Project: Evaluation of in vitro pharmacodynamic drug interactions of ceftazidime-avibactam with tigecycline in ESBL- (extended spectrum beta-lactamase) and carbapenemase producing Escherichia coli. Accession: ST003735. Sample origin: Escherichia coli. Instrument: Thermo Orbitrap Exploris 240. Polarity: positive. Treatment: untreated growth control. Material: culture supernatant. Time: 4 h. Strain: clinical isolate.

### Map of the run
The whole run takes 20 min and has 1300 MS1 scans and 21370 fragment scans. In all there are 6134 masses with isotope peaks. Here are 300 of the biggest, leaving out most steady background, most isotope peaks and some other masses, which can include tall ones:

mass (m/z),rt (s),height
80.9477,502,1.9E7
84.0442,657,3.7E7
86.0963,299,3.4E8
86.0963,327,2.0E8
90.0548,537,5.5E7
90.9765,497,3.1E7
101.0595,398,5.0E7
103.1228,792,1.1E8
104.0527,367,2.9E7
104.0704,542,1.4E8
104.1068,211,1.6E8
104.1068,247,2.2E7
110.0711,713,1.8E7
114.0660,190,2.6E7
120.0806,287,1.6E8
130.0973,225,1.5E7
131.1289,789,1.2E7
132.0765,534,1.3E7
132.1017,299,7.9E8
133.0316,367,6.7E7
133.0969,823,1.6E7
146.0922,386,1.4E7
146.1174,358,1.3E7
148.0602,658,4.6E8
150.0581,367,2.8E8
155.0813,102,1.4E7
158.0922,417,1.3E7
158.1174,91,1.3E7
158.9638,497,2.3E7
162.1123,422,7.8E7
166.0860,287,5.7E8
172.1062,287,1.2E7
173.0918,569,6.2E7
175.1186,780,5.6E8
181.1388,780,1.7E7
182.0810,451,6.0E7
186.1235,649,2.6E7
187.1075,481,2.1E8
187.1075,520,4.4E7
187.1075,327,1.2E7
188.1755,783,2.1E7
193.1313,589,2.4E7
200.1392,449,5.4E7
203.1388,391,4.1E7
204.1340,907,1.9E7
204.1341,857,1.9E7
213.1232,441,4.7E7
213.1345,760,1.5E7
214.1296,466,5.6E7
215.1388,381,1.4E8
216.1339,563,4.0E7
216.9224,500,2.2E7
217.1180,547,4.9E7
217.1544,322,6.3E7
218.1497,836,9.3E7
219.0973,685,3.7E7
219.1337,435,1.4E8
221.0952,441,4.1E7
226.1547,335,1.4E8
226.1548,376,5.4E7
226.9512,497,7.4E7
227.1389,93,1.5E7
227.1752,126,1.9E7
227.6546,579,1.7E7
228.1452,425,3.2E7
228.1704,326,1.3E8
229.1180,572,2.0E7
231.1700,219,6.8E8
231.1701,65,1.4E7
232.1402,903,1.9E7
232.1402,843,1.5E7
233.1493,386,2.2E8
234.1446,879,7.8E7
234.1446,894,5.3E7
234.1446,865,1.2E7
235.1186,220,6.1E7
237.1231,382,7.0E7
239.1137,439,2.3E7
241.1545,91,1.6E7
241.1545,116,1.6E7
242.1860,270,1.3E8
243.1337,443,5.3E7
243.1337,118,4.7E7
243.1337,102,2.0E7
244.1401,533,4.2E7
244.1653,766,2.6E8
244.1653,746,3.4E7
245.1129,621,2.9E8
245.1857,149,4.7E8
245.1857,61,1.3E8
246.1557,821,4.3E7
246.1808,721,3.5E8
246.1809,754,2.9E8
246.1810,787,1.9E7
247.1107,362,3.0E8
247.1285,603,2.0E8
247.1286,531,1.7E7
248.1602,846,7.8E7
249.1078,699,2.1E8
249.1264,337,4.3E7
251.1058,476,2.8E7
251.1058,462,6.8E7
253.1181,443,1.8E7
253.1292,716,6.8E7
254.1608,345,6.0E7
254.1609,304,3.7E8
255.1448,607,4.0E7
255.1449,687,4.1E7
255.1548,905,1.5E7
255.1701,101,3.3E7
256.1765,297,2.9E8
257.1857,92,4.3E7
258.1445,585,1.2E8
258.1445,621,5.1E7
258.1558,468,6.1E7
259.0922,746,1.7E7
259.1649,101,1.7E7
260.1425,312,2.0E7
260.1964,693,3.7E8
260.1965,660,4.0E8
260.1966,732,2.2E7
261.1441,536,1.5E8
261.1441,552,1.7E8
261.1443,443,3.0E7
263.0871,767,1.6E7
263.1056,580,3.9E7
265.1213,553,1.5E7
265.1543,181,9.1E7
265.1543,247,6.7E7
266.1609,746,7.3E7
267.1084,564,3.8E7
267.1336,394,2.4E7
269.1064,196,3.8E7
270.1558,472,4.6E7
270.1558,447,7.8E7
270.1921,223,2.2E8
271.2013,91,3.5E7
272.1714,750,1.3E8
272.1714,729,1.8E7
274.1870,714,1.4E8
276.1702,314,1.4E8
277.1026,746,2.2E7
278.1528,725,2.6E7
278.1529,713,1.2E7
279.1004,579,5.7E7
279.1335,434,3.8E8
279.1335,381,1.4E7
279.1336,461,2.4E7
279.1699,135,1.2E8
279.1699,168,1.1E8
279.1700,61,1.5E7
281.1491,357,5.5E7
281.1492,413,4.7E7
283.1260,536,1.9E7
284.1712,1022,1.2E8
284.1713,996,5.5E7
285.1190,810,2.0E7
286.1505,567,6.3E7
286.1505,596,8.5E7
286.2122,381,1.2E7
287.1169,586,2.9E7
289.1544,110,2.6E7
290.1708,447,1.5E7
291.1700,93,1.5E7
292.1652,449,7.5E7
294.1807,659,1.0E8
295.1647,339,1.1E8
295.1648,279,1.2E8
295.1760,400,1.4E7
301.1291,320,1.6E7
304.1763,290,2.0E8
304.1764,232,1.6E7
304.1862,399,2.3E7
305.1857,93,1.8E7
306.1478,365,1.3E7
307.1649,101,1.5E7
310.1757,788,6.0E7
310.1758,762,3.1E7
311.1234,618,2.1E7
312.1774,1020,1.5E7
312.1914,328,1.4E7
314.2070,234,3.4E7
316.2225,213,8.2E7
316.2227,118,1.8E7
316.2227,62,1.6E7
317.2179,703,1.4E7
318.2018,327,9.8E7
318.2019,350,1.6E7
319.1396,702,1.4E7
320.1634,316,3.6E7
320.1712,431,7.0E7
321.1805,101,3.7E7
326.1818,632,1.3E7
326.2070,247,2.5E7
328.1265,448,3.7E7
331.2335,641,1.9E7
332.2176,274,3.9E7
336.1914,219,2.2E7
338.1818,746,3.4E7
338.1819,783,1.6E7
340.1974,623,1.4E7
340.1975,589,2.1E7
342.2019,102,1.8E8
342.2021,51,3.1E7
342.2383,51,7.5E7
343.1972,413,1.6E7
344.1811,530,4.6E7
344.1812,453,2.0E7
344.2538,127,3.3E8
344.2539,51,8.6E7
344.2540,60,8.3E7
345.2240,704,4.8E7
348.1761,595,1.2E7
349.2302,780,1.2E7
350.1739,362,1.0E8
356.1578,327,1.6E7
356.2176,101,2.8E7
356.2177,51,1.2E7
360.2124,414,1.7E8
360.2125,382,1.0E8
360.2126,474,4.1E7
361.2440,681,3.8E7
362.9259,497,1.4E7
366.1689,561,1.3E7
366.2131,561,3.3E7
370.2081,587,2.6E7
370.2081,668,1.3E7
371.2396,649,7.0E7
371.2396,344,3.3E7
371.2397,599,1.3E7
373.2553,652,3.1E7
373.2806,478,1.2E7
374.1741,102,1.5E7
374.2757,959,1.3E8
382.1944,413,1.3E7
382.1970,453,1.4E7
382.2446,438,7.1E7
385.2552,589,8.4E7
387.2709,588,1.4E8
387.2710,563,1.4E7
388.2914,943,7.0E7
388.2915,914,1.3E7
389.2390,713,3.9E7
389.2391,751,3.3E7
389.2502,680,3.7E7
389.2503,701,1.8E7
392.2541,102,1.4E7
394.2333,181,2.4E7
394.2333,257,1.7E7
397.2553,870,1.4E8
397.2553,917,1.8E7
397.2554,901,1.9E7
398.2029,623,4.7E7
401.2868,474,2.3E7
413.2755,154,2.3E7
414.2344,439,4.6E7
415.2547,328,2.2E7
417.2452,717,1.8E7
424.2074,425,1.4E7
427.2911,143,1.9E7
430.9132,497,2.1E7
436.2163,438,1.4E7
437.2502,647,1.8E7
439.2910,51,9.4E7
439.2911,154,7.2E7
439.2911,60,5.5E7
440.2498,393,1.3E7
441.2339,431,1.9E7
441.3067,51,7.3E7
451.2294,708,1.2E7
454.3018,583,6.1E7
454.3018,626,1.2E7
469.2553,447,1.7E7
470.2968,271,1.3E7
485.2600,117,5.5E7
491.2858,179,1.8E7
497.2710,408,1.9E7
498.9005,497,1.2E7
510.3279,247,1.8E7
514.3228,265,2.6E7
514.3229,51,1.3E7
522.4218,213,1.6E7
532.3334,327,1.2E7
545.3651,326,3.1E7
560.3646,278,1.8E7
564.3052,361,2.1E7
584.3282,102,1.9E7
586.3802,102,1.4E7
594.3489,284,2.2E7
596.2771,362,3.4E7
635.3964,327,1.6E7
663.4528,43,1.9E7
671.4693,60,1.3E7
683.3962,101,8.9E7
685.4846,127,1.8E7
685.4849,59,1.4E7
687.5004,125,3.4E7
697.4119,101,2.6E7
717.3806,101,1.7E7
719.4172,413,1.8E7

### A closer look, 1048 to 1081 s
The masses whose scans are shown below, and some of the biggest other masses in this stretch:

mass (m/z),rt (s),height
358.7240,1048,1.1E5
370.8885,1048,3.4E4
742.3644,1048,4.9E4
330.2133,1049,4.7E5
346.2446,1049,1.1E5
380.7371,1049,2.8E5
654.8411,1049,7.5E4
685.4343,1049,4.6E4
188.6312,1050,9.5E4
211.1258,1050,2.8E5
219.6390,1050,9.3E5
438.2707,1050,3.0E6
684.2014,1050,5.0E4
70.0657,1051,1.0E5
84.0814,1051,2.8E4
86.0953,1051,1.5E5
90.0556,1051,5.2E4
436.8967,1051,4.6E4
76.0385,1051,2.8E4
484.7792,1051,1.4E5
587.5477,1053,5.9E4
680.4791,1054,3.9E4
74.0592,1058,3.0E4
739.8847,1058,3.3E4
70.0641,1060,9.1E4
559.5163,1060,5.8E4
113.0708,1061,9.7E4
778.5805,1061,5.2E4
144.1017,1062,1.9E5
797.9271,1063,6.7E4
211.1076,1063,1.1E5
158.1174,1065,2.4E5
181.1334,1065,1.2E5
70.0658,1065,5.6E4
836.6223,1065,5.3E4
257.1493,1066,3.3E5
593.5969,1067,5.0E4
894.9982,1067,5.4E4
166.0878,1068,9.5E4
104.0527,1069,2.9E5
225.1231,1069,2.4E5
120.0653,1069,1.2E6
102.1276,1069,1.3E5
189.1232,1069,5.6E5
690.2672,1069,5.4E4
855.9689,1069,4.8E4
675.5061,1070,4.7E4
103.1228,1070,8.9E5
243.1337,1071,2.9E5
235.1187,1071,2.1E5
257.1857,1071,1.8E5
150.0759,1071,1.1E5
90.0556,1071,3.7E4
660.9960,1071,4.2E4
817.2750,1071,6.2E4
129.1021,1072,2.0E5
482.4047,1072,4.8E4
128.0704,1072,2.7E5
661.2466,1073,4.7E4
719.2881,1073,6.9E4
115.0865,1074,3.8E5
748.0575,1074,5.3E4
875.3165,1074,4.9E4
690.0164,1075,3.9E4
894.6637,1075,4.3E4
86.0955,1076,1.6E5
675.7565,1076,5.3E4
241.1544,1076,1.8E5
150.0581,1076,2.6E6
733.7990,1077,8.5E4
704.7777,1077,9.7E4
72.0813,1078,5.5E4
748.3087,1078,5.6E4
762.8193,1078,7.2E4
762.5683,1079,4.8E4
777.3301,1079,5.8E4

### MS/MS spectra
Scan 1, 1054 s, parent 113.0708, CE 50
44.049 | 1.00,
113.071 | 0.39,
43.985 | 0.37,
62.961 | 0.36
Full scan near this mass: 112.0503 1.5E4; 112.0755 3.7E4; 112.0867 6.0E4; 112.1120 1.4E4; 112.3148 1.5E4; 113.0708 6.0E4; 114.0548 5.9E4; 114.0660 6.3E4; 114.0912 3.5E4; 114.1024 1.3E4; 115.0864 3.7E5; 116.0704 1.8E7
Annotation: The ion is C5H9N2O+. Estimated probability 0.96.
Peak assignments: 113.071 C5H9N2O+ precursor | 44.049 C2H6N+ (loss of C3H3NO)

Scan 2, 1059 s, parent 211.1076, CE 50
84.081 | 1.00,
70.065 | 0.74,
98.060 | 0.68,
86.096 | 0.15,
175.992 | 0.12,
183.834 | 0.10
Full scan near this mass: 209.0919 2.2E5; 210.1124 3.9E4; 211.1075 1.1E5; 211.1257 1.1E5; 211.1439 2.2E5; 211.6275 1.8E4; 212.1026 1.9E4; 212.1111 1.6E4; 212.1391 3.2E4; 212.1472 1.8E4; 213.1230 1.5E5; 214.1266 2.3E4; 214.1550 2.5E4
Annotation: Likely formula C10H14N2O3 ([M+H]+, ion C10H15N2O3+). Estimated probability 0.70. The spectrum may be mixed.
Peak assignments: 98.060 C5H8NO+ | 86.096 C5H12N+ | 84.081 C5H10N+ | 70.065 C4H8N+

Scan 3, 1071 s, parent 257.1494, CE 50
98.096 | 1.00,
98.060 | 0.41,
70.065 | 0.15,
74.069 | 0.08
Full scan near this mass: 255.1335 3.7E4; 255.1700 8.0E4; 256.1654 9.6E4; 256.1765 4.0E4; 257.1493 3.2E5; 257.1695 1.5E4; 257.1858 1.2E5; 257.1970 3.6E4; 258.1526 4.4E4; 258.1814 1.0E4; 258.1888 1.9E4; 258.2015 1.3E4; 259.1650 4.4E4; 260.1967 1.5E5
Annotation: The ion is C12H21N2O4+. Estimated probability 0.90.
Peak assignments: 98.096 C6H12N+ | 98.060 C5H8NO+ | 70.065 C4H8N+

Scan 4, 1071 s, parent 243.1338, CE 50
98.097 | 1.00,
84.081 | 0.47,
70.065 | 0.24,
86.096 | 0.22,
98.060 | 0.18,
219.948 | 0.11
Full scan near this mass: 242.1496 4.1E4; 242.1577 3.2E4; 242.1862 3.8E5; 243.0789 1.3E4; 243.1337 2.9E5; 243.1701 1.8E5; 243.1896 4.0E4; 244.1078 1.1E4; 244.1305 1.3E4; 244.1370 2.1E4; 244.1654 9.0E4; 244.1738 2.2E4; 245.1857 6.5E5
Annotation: The ion is C11H19N2O4+. Estimated probability 0.99.
Peak assignments: 98.097 C6H12N+ | 98.060 C5H8NO+ | 86.096 C5H12N+ | 84.081 C5H10N+ | 70.065 C4H8N+

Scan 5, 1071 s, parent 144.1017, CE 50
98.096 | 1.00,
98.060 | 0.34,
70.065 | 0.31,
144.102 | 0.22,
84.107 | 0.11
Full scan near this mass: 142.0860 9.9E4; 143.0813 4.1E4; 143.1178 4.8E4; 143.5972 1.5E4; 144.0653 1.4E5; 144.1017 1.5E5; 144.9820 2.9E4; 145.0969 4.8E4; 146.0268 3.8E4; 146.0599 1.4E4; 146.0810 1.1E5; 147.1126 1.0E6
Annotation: The ion is C7H14NO2+. Estimated probability 1.00.
Peak assignments: 144.102 C7H14NO2+ precursor | 98.096 C6H12N+ (loss of CH2O2) | 98.060 C5H8NO+ (loss of C2H6O) | 70.065 C4H8N+ (loss of C3H6O2)

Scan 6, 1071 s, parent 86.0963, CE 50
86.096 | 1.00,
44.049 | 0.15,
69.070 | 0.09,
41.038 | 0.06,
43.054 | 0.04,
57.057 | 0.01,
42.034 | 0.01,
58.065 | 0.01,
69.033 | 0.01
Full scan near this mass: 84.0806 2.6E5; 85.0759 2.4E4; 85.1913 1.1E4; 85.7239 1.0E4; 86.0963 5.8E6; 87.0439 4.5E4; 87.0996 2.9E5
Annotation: The ion is C5H12N+. May be an in-source fragment. Estimated probability 1.00.
Peak assignments: 86.096 C5H12N+ precursor | 69.070 C5H9+ (loss of NH3) | 58.065 C3H8N+ (loss of C2H4) | 44.049 C2H6N+ (loss of C3H6) | 43.054 C3H7+ (loss of C2H5N) | 42.034 C2H4N+ (loss of C3H8) | 41.038 C3H5+ (loss of C2H7N)

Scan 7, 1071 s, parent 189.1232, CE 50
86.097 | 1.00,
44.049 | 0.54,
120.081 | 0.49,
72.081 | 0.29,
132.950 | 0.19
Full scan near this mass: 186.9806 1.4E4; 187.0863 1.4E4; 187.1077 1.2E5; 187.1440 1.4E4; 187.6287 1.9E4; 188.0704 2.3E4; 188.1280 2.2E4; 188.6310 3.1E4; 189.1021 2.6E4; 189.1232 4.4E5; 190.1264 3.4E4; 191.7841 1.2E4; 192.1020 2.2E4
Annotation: The ion is C8H17N2O3+. Estimated probability 1.00. Class: Carboxylic acids and derivatives. May be an in-source fragment.
Peak assignments: 86.097 C5H12N+ | 72.081 C4H10N+ | 44.049 C2H6N+

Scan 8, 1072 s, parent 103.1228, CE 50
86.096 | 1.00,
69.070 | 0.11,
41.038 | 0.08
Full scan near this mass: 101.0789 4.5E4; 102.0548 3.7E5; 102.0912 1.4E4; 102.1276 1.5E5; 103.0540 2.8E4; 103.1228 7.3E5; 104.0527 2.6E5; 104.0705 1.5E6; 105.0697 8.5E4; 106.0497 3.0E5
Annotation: Cadaverine, NCCCCCN; C5H14N2, [M+H]+. No standard was run. Estimated probability 0.91. Class: Organonitrogen compounds.
Peak assignments: 86.096 C5H12N+ (loss of NH3) | 41.038 C3H5+
Chance of each structure for C5H14N2 [M+H]+: 91% Cadaverine, NCCCCCN | 9% not listed

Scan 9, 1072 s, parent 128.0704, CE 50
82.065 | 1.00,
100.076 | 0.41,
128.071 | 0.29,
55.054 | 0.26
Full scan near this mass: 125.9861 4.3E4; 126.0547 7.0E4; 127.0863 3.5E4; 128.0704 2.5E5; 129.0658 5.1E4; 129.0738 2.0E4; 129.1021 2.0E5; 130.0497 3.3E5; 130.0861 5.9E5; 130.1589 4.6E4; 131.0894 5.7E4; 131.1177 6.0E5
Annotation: The ion is C6H10NO2+. Estimated probability 1.00.
Peak assignments: 128.071 C6H10NO2+ precursor | 100.076 C5H10NO+ (loss of CO) | 82.065 C5H8N+ (loss of CH2O2) | 55.054 C4H7+ (loss of C2H3NO2)
Chance of each structure: 31% O=C(O)C1=NCCCC1 as [M+H]+ | 7% Isoguvacine, O=C(O)C1=CCNCC1 as [M+H]+ | 4% O=C(O)C1CCC(O)CN1 as [M+H-H2O]+ | 4% 4-Methylene-proline, C=C1CNC(C(=O)O)C1 as [M+H]+ | 54% not listed

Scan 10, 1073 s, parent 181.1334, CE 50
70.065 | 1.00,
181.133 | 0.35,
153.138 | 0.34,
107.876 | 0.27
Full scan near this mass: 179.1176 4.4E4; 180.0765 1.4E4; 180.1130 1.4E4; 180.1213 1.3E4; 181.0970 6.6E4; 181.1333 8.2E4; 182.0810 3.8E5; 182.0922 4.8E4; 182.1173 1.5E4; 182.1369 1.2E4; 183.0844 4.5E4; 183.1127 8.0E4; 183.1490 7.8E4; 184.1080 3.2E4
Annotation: The ion is C10H17N2O+. Estimated probability 0.98.
Peak assignments: 181.133 C10H17N2O+ precursor | 153.138 C9H17N2+ (loss of CO) | 70.065 C4H8N+

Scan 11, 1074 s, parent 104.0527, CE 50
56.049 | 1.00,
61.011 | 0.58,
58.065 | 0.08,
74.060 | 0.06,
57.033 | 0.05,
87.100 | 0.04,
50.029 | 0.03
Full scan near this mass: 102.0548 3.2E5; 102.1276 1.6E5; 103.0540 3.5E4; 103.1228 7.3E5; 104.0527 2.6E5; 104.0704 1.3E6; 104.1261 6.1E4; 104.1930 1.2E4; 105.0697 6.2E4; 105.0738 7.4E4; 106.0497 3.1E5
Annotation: The ion is C4H10NS+. May be an in-source fragment. Estimated probability 1.00.
Peak assignments: 61.011 C2H5S+ (loss of C2H5N) | 58.065 C3H8N+ (loss of CH2S) | 56.049 C3H6N+ (loss of CH4S)

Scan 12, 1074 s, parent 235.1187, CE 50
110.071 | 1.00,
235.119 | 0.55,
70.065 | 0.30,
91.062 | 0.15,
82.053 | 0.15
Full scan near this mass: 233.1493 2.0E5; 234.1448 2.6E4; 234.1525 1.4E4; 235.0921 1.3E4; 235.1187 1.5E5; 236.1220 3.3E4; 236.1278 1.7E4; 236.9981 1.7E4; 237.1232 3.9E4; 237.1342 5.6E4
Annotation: Cyclo(his-pro), O=C1C(Cc2cnc[nH]2)N=C(O)C2CCCN12; C11H14N4O2, [M+H]+. No standard was run. Estimated probability 0.96. Class: Carboxylic acids and derivatives.
Peak assignments: 235.119 C11H15N4O2+ precursor | 110.071 C5H8N3+ histidine immonium | 70.065 C4H8N+ pyrrolinium (proline/pyrrolidine immonium)
Chance of each structure for C11H14N4O2 [M+H]+: 96% Cyclo(his-pro), O=C1C(Cc2cnc[nH]2)N=C(O)C2CCCN12 | 4% not listed

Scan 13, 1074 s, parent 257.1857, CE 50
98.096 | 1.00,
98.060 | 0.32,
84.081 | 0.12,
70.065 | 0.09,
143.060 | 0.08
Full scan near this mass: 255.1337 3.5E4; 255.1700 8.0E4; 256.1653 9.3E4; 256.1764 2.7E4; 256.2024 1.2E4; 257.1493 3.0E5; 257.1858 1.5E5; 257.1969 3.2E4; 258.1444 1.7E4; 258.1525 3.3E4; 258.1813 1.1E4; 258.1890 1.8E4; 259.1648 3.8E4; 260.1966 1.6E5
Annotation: The ion is C13H25N2O3+. Estimated probability 0.97.
Peak assignments: 98.096 C6H12N+ | 98.060 C5H8NO+ | 84.081 C5H10N+ | 70.065 C4H8N+

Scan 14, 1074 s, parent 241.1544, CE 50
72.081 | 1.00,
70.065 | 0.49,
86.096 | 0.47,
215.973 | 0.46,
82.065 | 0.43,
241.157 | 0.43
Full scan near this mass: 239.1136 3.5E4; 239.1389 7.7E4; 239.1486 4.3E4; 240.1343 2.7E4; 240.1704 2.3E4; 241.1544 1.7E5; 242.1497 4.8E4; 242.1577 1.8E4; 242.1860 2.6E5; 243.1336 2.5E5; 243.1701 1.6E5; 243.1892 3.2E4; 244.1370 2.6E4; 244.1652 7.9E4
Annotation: The ion is C12H21N2O3+. Estimated probability 1.00.
Peak assignments: 241.157 C12H21N2O3+ precursor | 86.096 C5H12N+ | 82.065 C5H8N+ | 72.081 C4H10N+ | 70.065 C4H8N+

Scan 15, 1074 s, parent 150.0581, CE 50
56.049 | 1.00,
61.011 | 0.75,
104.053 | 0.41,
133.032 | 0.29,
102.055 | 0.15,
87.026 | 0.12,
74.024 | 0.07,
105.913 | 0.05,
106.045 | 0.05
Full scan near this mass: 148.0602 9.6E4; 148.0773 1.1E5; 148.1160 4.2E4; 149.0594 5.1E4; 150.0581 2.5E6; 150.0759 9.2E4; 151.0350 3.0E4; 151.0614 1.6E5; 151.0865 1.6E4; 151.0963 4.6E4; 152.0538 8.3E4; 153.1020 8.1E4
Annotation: C5H11NO2S, seen as [M+H]+. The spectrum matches Methionine, CSCCC(N)C(=O)O (MSI level 2). Compound class: Organic acids and derivatives > Carboxylic acids and derivatives.
Peak assignments: 133.032 C5H9O2S+ (loss of NH3) | 104.053 C4H10NS+ (loss of CH2O2) | 102.055 C4H8NO2+ (loss of CH4S) | 87.026 C4H7S+ (loss of CH5NO2) | 74.024 C2H4NO2+ (loss of C3H8S) | 61.011 C2H5S+ (loss of C3H7NO2) | 56.049 C3H6N+ (loss of C2H6O2S)

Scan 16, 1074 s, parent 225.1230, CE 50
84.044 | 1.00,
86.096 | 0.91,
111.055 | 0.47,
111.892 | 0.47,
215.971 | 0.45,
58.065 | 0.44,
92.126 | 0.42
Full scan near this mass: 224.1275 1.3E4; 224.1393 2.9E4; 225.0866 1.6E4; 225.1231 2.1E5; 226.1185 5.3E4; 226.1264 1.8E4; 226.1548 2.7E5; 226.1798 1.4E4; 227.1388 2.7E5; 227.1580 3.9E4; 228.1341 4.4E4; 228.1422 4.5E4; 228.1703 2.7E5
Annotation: Best ion formula, uncertain: C11H17N2O3+. Estimated probability 0.73.
Peak assignments: 111.055 C5H7N2O+ | 86.096 C5H12N+ | 84.044 C4H6NO+ | 58.065 C3H8N+

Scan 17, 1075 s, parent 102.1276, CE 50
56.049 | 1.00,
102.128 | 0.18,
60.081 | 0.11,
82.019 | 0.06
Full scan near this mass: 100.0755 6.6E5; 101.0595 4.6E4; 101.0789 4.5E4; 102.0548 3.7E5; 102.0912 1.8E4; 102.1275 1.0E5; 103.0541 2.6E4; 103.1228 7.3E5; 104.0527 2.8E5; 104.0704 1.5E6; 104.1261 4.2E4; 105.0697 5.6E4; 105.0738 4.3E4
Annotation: Likely formula C6H15N ([M+H]+, ion C6H16N+). The spectrum may be mixed.

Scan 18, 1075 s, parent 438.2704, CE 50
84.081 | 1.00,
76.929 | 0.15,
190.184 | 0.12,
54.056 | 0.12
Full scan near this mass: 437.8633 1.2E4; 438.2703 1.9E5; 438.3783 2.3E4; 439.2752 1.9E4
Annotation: Tentatively Lysyl-tyrosyl-lysine acetate, NCCCCC(N)C(=O)NC(Cc1ccc(O)cc1)C(=O)NC(CCCCN)C(=O)O or a related isomer (C21H35N5O5, [M+H]+). Estimated probability 0.56.
Peak assignments: 84.081 C5H10N+

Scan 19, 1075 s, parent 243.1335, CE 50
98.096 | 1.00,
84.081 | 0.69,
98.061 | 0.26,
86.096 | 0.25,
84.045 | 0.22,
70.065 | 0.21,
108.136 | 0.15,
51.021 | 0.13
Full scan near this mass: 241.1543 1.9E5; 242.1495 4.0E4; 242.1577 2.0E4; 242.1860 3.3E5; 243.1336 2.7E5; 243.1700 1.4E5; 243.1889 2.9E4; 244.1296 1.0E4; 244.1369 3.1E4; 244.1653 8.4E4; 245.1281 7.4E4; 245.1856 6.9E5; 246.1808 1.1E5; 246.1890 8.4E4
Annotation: The ion is C11H19N2O4+. Estimated probability 0.99.
Peak assignments: 98.096 C6H12N+ | 98.061 C5H8NO+ | 86.096 C5H12N+ | 84.081 C5H10N+ | 84.045 C4H6NO+ | 70.065 C4H8N+

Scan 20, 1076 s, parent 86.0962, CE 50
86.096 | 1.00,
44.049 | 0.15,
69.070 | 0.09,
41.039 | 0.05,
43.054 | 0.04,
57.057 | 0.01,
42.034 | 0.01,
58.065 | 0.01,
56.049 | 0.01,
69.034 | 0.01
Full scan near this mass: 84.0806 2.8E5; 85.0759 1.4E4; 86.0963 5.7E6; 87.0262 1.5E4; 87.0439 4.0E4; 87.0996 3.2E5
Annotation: The ion is C5H12N+. May be an in-source fragment. Estimated probability 1.00.
Peak assignments: 86.096 C5H12N+ precursor | 69.070 C5H9+ (loss of NH3) | 44.049 C2H6N+ (loss of C3H6) | 43.054 C3H7+ (loss of C2H5N) | 42.034 C2H4N+ (loss of C3H8) | 41.039 C3H5+ (loss of C2H7N)

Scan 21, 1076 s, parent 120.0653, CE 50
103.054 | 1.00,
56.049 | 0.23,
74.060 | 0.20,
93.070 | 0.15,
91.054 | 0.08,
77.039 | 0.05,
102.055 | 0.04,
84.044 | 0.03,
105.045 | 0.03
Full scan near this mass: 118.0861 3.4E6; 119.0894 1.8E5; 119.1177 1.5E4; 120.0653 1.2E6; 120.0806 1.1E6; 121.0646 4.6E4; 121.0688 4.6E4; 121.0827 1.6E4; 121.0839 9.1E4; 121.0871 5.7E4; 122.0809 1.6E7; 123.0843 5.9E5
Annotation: The ion is C4H10NO3+.

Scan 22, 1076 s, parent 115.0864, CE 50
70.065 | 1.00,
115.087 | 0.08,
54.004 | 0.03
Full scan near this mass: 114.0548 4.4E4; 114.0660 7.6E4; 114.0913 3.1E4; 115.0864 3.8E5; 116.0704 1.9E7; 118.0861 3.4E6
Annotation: Likely formula C5H10N2O ([M+H]+, ion C5H11N2O+). Estimated probability 0.83. Class: Carboxylic acids and derivatives.
Peak assignments: 115.087 C5H11N2O+ precursor | 70.065 C4H8N+ (loss of CH3NO)
Chance of each structure for C5H10N2O [M+H]+: 32% prolinamide, NC(=O)C1CCCN1 | 68% not listed

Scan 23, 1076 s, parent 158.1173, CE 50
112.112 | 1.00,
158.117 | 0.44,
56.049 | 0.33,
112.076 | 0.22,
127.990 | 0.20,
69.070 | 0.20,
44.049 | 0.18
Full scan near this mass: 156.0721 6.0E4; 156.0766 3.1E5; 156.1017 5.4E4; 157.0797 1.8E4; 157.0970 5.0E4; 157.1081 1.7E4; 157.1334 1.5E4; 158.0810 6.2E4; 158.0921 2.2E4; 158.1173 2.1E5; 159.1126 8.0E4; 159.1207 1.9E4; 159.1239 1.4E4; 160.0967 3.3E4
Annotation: Likely formula C8H15NO2 ([M+H]+, ion C8H16NO2+). Estimated probability 0.83. Class: Carboxylic acids and derivatives.
Peak assignments: 158.117 C8H16NO2+ precursor | 112.112 C7H14N+ (loss of CH2O2) | 112.076 C6H10NO+ (loss of C2H6O) | 69.070 C5H9+ (loss of C3H7NO2) | 56.049 C3H6N+ | 44.049 C2H6N+
Chance of each structure for C8H15NO2 [M+H]+: 18% 2-(ethenylamino)-4-methylpentanoic acid, C=CNC(CC(C)C)C(=O)O | 9% 2-methyl-4-(2-methylpropyl)-1,3-oxazolidin-5-one, CC(C)CC1NC(C)OC1=O | 6% 2-(pentylideneamino)propanoic acid, CCCCC=NC(C)C(=O)O | 5% C=CNC(C(=O)O)C(C)CC (in silico) | 62% not listed

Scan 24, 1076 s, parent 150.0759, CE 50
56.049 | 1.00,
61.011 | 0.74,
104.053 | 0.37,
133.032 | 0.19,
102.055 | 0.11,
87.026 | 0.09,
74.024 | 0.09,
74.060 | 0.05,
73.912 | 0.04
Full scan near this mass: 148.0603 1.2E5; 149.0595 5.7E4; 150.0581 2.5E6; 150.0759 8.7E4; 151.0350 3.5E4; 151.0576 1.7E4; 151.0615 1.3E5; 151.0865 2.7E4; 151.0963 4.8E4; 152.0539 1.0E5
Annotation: Likely formula C5H11NO4 ([M+H]+, ion C5H12NO4+). Much of the strong signal is not assigned to this ion. The spectrum may be mixed.

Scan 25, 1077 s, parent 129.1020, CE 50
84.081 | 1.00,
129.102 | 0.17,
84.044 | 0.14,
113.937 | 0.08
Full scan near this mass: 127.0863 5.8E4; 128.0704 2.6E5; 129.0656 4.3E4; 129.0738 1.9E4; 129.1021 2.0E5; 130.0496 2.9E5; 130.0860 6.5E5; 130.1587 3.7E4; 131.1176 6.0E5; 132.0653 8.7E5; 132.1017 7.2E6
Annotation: The ion is C6H13N2O+. May be an in-source fragment. Estimated probability 1.00.
Peak assignments: 129.102 C6H13N2O+ precursor | 84.081 C5H10N+ (loss of CH3NO) | 84.044 C4H6NO+ (loss of C2H7N)

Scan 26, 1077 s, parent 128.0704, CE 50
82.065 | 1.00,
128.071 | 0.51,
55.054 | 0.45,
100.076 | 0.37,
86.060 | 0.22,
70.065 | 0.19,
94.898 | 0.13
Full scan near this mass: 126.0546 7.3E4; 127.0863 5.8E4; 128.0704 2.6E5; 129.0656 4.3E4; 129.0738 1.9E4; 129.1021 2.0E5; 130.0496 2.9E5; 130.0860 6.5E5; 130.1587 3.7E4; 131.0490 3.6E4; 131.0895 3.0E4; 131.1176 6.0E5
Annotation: The ion is C6H10NO2+. Estimated probability 1.00.
Peak assignments: 128.071 C6H10NO2+ precursor | 100.076 C5H10NO+ (loss of CO) | 86.060 C4H8NO+ (loss of C2H2O) | 82.065 C5H8N+ (loss of CH2O2) | 70.065 C4H8N+ (loss of C2H2O2) | 55.054 C4H7+ (loss of C2H3NO2)

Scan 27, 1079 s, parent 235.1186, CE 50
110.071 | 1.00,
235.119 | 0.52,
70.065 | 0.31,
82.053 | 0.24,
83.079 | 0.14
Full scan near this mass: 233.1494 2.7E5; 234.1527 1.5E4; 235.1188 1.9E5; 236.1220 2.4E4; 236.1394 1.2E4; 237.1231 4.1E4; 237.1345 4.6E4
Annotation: [M+H]+ of C11H14N4O2; best candidate, uncertain: Cyclo(his-pro), O=C1C(Cc2cnc[nH]2)N=C(O)C2CCCN12. Estimated probability 0.61. Class: Carboxylic acids and derivatives.
Peak assignments: 235.119 C11H15N4O2+ precursor | 110.071 C5H8N3+ | 70.065 C4H8N+
Chance of each structure for C11H14N4O2 [M+H]+: 61% Cyclo(his-pro), O=C1C(Cc2cnc[nH]2)N=C(O)C2CCCN12 | 39% not listed

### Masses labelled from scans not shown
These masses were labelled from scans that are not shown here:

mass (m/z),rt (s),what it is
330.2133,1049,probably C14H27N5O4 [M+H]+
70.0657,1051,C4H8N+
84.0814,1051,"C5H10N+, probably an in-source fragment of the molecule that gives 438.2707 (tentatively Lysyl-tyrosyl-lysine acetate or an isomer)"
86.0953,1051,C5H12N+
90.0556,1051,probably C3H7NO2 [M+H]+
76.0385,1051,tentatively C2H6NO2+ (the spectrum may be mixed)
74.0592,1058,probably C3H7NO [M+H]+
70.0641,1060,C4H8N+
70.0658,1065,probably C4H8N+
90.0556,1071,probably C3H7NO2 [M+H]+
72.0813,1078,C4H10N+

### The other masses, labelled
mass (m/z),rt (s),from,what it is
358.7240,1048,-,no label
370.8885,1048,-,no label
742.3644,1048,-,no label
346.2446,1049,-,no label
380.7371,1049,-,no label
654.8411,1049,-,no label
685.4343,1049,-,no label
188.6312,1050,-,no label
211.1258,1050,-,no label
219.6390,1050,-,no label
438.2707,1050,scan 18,"tentatively Lysyl-tyrosyl-lysine acetate or an isomer, C21H35N5O5 [M+H]+"
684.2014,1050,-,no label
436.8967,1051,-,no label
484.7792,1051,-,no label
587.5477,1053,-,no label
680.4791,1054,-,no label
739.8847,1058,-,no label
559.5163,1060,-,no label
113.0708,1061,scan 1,C5H9N2O+
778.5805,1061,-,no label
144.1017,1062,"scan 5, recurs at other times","C7H14NO2+ (perhaps background, or a peak's tail)"
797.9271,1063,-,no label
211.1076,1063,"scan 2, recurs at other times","probably C10H14N2O3 [M+H]+ (the spectrum may be mixed) (perhaps background, or a peak's tail)"
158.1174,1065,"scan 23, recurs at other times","probably C8H15NO2 [M+H]+ (perhaps background, or a peak's tail)"
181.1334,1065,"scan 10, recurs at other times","C10H17N2O+ (perhaps background, or a peak's tail)"
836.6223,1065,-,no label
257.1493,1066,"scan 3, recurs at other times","C12H21N2O4+ (perhaps background, or a peak's tail)"
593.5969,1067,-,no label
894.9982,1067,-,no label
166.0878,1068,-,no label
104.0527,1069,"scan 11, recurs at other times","C4H10NS+ (perhaps background, or a peak's tail)"
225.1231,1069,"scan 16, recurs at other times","tentatively C11H17N2O3+ (perhaps background, or a peak's tail)"
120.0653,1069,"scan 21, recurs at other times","probably C4H10NO3+ (perhaps background, or a peak's tail)"
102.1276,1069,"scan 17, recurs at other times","probably C6H15N [M+H]+ (the spectrum may be mixed) (perhaps background, or a peak's tail)"
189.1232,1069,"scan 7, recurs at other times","C8H17N2O3+ (perhaps background, or a peak's tail)"
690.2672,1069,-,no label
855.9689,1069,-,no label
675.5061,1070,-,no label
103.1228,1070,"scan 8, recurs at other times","Cadaverine, C5H14N2 [M+H]+ (perhaps background, or a peak's tail)"
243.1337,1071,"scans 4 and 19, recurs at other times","C11H19N2O4+ (perhaps background, or a peak's tail)"
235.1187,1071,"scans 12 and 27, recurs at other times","Cyclo(his-pro), C11H14N4O2 [M+H]+ (perhaps background, or a peak's tail)"
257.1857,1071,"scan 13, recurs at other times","C13H25N2O3+ (perhaps background, or a peak's tail)"
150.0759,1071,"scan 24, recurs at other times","probably C5H11NO4 [M+H]+ (the spectrum may be mixed) (perhaps background, or a peak's tail)"
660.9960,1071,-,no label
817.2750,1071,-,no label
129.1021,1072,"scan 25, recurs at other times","C6H13N2O+ (perhaps background, or a peak's tail)"
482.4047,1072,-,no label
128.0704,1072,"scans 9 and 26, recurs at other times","C6H10NO2+ (perhaps background, or a peak's tail)"
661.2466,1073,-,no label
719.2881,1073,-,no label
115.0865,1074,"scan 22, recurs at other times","probably C5H10N2O [M+H]+ (perhaps background, or a peak's tail)"
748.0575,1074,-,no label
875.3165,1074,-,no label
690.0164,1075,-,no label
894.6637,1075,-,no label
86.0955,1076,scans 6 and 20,C5H12N+
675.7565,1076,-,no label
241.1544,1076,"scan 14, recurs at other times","C12H21N2O3+ (perhaps background, or a peak's tail)"
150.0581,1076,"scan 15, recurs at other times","putatively Methionine, C5H11NO2S [M+H]+ (perhaps background, or a peak's tail)"
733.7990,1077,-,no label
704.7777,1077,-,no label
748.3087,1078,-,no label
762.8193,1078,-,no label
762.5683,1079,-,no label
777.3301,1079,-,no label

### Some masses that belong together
- At 1050 s, 2 masses probably come from one molecule, tentatively Lysyl-tyrosyl-lysine acetate or an isomer (C21H35N5O5): 438.2707 [M+H]+ and 84.0814 fragment.